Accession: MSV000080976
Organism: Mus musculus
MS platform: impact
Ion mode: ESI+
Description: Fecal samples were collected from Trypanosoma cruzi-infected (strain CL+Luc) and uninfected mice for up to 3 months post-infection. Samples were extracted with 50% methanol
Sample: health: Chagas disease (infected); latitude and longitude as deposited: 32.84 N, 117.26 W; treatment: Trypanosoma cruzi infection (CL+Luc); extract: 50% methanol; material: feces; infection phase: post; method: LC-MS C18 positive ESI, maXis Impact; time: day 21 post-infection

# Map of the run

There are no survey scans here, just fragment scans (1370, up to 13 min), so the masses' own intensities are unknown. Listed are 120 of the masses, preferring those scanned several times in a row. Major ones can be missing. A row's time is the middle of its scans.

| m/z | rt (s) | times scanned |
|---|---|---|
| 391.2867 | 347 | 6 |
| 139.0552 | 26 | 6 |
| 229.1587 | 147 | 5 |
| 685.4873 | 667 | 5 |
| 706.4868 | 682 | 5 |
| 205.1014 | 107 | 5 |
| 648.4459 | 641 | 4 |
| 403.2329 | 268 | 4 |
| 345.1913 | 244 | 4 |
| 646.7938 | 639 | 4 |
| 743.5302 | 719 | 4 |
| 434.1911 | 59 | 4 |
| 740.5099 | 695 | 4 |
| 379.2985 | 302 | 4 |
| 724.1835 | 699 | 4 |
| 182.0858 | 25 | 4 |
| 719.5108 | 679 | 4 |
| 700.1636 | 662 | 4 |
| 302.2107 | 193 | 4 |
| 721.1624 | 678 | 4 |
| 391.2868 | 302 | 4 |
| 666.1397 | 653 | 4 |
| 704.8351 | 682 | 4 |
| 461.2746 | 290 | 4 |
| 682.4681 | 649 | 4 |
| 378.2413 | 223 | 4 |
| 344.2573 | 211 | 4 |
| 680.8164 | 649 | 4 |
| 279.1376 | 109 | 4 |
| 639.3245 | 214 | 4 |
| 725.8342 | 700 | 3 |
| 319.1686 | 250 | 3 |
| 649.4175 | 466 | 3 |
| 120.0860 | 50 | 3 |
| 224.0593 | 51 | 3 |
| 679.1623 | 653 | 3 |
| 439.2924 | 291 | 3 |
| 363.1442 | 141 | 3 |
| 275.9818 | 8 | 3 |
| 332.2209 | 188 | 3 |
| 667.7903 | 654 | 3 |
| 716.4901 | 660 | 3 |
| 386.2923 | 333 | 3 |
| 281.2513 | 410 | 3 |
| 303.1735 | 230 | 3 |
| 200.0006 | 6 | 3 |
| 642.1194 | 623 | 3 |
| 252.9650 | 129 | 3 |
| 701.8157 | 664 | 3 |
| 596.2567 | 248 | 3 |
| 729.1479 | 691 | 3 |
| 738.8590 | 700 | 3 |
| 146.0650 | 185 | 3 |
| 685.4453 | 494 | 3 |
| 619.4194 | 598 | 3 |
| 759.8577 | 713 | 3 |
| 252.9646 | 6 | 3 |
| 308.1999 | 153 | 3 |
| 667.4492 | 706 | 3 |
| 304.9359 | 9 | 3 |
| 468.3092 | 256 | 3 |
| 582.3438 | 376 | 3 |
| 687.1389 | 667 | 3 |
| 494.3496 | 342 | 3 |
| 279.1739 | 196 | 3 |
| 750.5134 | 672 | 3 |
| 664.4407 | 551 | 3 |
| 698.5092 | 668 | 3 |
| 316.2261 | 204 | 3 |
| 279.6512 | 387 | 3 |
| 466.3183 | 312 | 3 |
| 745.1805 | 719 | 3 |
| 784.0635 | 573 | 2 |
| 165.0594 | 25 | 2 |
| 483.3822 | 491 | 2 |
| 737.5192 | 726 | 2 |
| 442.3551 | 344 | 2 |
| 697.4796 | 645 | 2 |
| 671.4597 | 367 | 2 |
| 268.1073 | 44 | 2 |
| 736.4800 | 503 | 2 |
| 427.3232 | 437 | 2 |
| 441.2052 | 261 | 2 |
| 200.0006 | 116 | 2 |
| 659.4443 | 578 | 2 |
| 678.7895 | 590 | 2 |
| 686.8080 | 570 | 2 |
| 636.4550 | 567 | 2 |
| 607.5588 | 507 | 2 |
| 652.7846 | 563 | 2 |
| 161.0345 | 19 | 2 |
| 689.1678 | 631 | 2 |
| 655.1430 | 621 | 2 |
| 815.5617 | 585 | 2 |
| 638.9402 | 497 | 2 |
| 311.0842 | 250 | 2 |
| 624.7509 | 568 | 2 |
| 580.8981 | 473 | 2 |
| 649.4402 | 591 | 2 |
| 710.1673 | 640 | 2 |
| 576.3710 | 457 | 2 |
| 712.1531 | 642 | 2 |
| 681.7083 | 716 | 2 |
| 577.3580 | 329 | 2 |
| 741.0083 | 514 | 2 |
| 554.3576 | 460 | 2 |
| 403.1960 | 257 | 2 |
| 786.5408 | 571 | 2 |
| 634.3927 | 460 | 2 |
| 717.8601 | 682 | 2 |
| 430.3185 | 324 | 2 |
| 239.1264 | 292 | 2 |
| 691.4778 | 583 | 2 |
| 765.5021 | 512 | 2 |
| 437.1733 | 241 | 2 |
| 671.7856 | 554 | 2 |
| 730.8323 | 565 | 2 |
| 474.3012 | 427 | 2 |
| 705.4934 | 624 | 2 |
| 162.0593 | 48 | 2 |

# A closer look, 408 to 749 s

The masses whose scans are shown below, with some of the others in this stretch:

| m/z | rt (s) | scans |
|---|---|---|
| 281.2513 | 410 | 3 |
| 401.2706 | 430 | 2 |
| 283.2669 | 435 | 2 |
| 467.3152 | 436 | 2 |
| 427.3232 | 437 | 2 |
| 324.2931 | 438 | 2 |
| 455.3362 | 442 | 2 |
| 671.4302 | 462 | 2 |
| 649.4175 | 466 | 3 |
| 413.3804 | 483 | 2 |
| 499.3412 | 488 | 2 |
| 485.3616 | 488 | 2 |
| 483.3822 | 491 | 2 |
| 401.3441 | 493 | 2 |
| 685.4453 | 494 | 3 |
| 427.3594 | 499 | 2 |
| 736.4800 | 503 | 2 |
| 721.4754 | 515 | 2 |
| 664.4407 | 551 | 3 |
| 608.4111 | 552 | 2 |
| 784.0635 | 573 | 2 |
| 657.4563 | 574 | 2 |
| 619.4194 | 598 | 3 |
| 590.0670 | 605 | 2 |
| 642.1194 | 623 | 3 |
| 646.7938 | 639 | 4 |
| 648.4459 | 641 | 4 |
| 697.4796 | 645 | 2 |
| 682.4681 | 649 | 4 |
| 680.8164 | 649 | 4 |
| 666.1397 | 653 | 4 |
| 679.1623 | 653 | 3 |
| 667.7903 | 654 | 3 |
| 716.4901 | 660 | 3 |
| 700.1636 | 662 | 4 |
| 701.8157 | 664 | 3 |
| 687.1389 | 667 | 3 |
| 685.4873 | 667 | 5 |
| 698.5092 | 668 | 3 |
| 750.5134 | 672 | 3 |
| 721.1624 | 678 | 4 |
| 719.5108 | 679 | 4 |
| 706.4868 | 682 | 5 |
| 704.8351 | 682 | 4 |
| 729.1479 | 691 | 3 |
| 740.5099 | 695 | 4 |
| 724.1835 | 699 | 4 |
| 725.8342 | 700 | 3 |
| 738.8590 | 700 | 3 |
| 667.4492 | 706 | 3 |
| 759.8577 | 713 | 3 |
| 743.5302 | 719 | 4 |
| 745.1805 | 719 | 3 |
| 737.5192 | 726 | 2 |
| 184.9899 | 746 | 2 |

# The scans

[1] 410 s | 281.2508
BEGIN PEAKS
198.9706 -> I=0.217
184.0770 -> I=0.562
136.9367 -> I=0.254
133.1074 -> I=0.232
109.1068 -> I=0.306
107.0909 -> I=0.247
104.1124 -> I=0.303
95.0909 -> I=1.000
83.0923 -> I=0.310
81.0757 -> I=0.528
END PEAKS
No confident match or formula.

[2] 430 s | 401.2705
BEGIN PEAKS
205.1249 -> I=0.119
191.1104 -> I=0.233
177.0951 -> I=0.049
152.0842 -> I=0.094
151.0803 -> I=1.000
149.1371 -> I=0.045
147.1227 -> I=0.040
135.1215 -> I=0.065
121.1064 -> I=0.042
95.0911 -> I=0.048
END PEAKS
Tentative composition C23H38NaO4+. This ion alone may not settle the call. Much of the strong signal is not assigned to this ion.

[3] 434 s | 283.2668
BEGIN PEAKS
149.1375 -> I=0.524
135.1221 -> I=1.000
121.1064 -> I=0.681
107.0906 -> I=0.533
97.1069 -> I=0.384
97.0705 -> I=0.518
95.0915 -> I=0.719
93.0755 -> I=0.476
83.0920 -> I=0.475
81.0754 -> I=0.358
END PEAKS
Tentative composition C18H35O2+. This scan alone may not settle the call. Much of the strong signal is not assigned to this ion.

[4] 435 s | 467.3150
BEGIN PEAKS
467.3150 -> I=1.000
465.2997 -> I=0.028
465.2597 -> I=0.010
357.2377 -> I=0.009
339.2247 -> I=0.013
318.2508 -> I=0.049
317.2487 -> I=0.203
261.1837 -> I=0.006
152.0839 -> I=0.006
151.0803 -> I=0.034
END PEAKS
Tentative composition C28H44NaO4+. This scan alone may not settle the call. Estimated probability 0.80.

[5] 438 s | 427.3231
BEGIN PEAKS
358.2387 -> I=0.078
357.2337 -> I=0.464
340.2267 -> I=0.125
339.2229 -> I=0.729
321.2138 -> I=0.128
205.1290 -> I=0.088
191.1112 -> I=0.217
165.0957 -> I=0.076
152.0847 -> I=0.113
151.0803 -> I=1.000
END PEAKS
Likely formula C28H42O3 ([M+H]+, ion C28H43O3+). Much of the strong signal is not assigned to this ion.

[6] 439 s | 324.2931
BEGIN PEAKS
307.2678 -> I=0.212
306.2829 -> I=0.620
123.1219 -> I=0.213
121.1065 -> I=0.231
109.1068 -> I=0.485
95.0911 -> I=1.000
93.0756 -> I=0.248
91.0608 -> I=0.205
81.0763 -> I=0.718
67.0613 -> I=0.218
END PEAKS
Precursor loses NH3 to 307.2678, H2O to 306.2829. Tentative composition C20H38NO2+. This scan alone may not settle the call. Much of the strong signal is not assigned to this ion.

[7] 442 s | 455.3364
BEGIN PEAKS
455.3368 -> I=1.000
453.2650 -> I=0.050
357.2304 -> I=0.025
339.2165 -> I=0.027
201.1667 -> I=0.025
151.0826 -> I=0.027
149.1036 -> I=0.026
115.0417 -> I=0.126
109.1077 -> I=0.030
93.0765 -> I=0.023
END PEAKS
Tentative composition C24H48NaO6+. This scan alone may not settle the call.

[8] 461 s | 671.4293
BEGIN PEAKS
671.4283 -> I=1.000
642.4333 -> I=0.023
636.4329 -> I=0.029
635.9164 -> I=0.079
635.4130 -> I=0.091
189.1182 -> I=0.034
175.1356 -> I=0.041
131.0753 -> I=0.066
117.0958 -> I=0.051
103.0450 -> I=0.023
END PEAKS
Precursor loses 2 H2O to 635.4130.

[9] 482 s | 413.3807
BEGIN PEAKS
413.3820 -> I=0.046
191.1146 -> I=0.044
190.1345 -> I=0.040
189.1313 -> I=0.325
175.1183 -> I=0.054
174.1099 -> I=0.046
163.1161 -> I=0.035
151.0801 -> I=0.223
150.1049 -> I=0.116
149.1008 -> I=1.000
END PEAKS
Tentative composition C29H49O+. This scan alone may not settle the call. Much of the strong signal is not assigned to this ion.

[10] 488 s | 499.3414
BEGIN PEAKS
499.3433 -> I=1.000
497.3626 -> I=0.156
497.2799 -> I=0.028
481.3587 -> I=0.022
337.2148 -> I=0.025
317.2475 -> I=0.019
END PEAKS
Tentative composition C29H48NaO5+. This scan alone may not settle the call.

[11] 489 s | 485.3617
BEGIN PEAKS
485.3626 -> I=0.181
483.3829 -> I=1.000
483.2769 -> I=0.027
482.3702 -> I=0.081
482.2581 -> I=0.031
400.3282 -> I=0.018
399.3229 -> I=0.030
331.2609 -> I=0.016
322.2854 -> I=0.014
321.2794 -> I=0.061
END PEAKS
Composition C29H50NaO4+; not identified further. This ion alone may not settle the call. Much of the strong signal is not assigned to this ion.

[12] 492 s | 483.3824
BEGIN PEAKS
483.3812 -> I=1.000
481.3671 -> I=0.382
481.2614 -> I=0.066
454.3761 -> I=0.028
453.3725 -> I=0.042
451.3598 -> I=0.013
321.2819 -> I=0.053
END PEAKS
Precursor loses CH2O to 453.3725. Tentative composition C30H52NaO3+. This scan alone may not settle the call.

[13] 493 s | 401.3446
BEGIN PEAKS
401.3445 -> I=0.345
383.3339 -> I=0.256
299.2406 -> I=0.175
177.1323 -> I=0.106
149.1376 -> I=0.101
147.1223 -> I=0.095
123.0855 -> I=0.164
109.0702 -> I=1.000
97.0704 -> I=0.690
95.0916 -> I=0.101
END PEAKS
Precursor loses H2O to 383.3339. Peaks explained: 383.3339 C27H43O+, 299.2406 C21H31O+. Likely formula C27H44O2 ([M+H]+, ion C27H45O2+). Much of the strong signal is not assigned to this ion.

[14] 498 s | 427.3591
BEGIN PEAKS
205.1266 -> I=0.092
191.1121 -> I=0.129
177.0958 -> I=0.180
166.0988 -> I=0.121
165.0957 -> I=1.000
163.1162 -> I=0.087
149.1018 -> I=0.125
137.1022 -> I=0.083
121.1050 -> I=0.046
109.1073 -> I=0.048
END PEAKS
Composition C29H47O2+; not identified further. This scan alone may not settle the call. Much of the strong signal is not assigned to this ion.

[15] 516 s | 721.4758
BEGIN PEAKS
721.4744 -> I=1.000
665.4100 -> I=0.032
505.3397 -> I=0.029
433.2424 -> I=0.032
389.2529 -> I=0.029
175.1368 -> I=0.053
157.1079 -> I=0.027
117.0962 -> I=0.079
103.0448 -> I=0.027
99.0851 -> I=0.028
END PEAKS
Precursor loses C4H8 to 665.4100.

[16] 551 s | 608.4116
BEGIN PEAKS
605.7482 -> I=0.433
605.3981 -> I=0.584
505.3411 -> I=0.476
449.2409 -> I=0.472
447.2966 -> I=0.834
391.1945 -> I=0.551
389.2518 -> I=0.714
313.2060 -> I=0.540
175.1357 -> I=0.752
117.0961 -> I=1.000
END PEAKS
Unknown.

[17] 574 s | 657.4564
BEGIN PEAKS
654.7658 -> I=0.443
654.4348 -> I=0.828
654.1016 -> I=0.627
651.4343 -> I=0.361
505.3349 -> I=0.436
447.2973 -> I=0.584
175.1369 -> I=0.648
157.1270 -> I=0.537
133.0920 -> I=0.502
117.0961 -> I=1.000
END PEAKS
Tentative composition C34H66NaO10+. The call may need more than this one scan. Much of the strong signal is not assigned to this ion.

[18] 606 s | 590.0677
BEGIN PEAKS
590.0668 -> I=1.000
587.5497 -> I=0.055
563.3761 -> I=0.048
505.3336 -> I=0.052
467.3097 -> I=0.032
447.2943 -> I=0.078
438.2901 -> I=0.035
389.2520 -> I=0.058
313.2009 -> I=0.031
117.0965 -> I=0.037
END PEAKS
Reads as inorganic or metal-containing ion. This scan alone may not settle the call. Estimated probability 0.78.

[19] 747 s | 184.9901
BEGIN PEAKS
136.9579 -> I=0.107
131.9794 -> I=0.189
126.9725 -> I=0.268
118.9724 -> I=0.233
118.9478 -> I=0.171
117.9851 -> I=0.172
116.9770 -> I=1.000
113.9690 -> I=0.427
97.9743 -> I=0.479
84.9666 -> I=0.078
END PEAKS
Reads as inorganic or metal-containing ion. Estimated probability 0.80.

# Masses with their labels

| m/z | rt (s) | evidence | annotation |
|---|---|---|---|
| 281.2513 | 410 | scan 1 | unassigned |
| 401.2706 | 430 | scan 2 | tentatively C23H38NaO4+ (the spectrum may be mixed) |
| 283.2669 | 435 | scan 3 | tentatively C18H35O2+ (the spectrum may be mixed) |
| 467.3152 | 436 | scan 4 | tentatively C28H44NaO4+ |
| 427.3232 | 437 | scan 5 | probably C28H42O3 [M+H]+ (the spectrum may be mixed) |
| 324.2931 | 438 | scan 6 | tentatively C20H38NO2+ (the spectrum may be mixed) |
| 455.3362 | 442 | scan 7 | tentatively C24H48NaO6+ |
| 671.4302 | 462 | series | probably an ethoxylated polymer, one of a series with steps of C2H4O |
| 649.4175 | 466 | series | probably an ethoxylated polymer, one of a series with steps of C2H4O |
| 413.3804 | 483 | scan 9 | tentatively C29H49O+ (the spectrum may be mixed) |
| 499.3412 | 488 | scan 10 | tentatively C29H48NaO5+ |
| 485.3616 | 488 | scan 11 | probably C29H50NaO4+ (the spectrum may be mixed) |
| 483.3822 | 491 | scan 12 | tentatively C30H52NaO3+ |
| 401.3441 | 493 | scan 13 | probably C27H44O2 [M+H]+ (the spectrum may be mixed) |
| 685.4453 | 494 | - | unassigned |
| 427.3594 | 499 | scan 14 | probably C29H47O2+ (the spectrum may be mixed) |
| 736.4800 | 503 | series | probably an ethoxylated polymer, one of a series with steps of C2H4O |
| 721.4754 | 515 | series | probably an ethoxylated polymer, one of a series with steps of C2H4O |
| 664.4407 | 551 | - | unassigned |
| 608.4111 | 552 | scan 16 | unassigned |
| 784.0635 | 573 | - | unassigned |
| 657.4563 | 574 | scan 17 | tentatively C34H66NaO10+ (the spectrum may be mixed), in a PEG-type series, so probably a contaminant |
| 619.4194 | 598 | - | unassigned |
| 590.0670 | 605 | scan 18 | probably an inorganic or metal-containing ion |
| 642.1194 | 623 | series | probably an ethoxylated polymer, one of a series with steps of C2H4O |
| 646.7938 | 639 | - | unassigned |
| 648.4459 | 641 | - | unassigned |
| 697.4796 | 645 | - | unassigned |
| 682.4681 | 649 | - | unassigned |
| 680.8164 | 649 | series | probably an ethoxylated polymer, one of a series with steps of C2H4O |
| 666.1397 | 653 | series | probably an ethoxylated polymer, one of a series with steps of C2H4O |
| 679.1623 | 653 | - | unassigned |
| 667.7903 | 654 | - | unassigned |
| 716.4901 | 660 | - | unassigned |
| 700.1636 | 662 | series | probably an ethoxylated polymer, one of a series with steps of C2H4O |
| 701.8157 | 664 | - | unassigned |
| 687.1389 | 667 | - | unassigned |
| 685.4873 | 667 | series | probably an ethoxylated polymer, one of a series with steps of C2H4O |
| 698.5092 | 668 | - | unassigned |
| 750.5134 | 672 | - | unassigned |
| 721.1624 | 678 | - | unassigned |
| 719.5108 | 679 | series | probably an ethoxylated polymer, one of a series with steps of C2H4O |
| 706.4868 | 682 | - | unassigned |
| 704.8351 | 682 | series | probably an ethoxylated polymer, one of a series with steps of C2H4O |
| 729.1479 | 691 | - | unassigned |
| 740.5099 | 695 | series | probably an ethoxylated polymer, one of a series with steps of C2H4O |
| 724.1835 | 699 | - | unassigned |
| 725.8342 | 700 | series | probably an ethoxylated polymer, one of a series with steps of C2H4O |
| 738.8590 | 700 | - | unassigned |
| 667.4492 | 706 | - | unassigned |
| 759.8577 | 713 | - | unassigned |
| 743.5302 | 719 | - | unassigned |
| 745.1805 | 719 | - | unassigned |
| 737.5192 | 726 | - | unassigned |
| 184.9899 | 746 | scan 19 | probably an inorganic or metal-containing ion |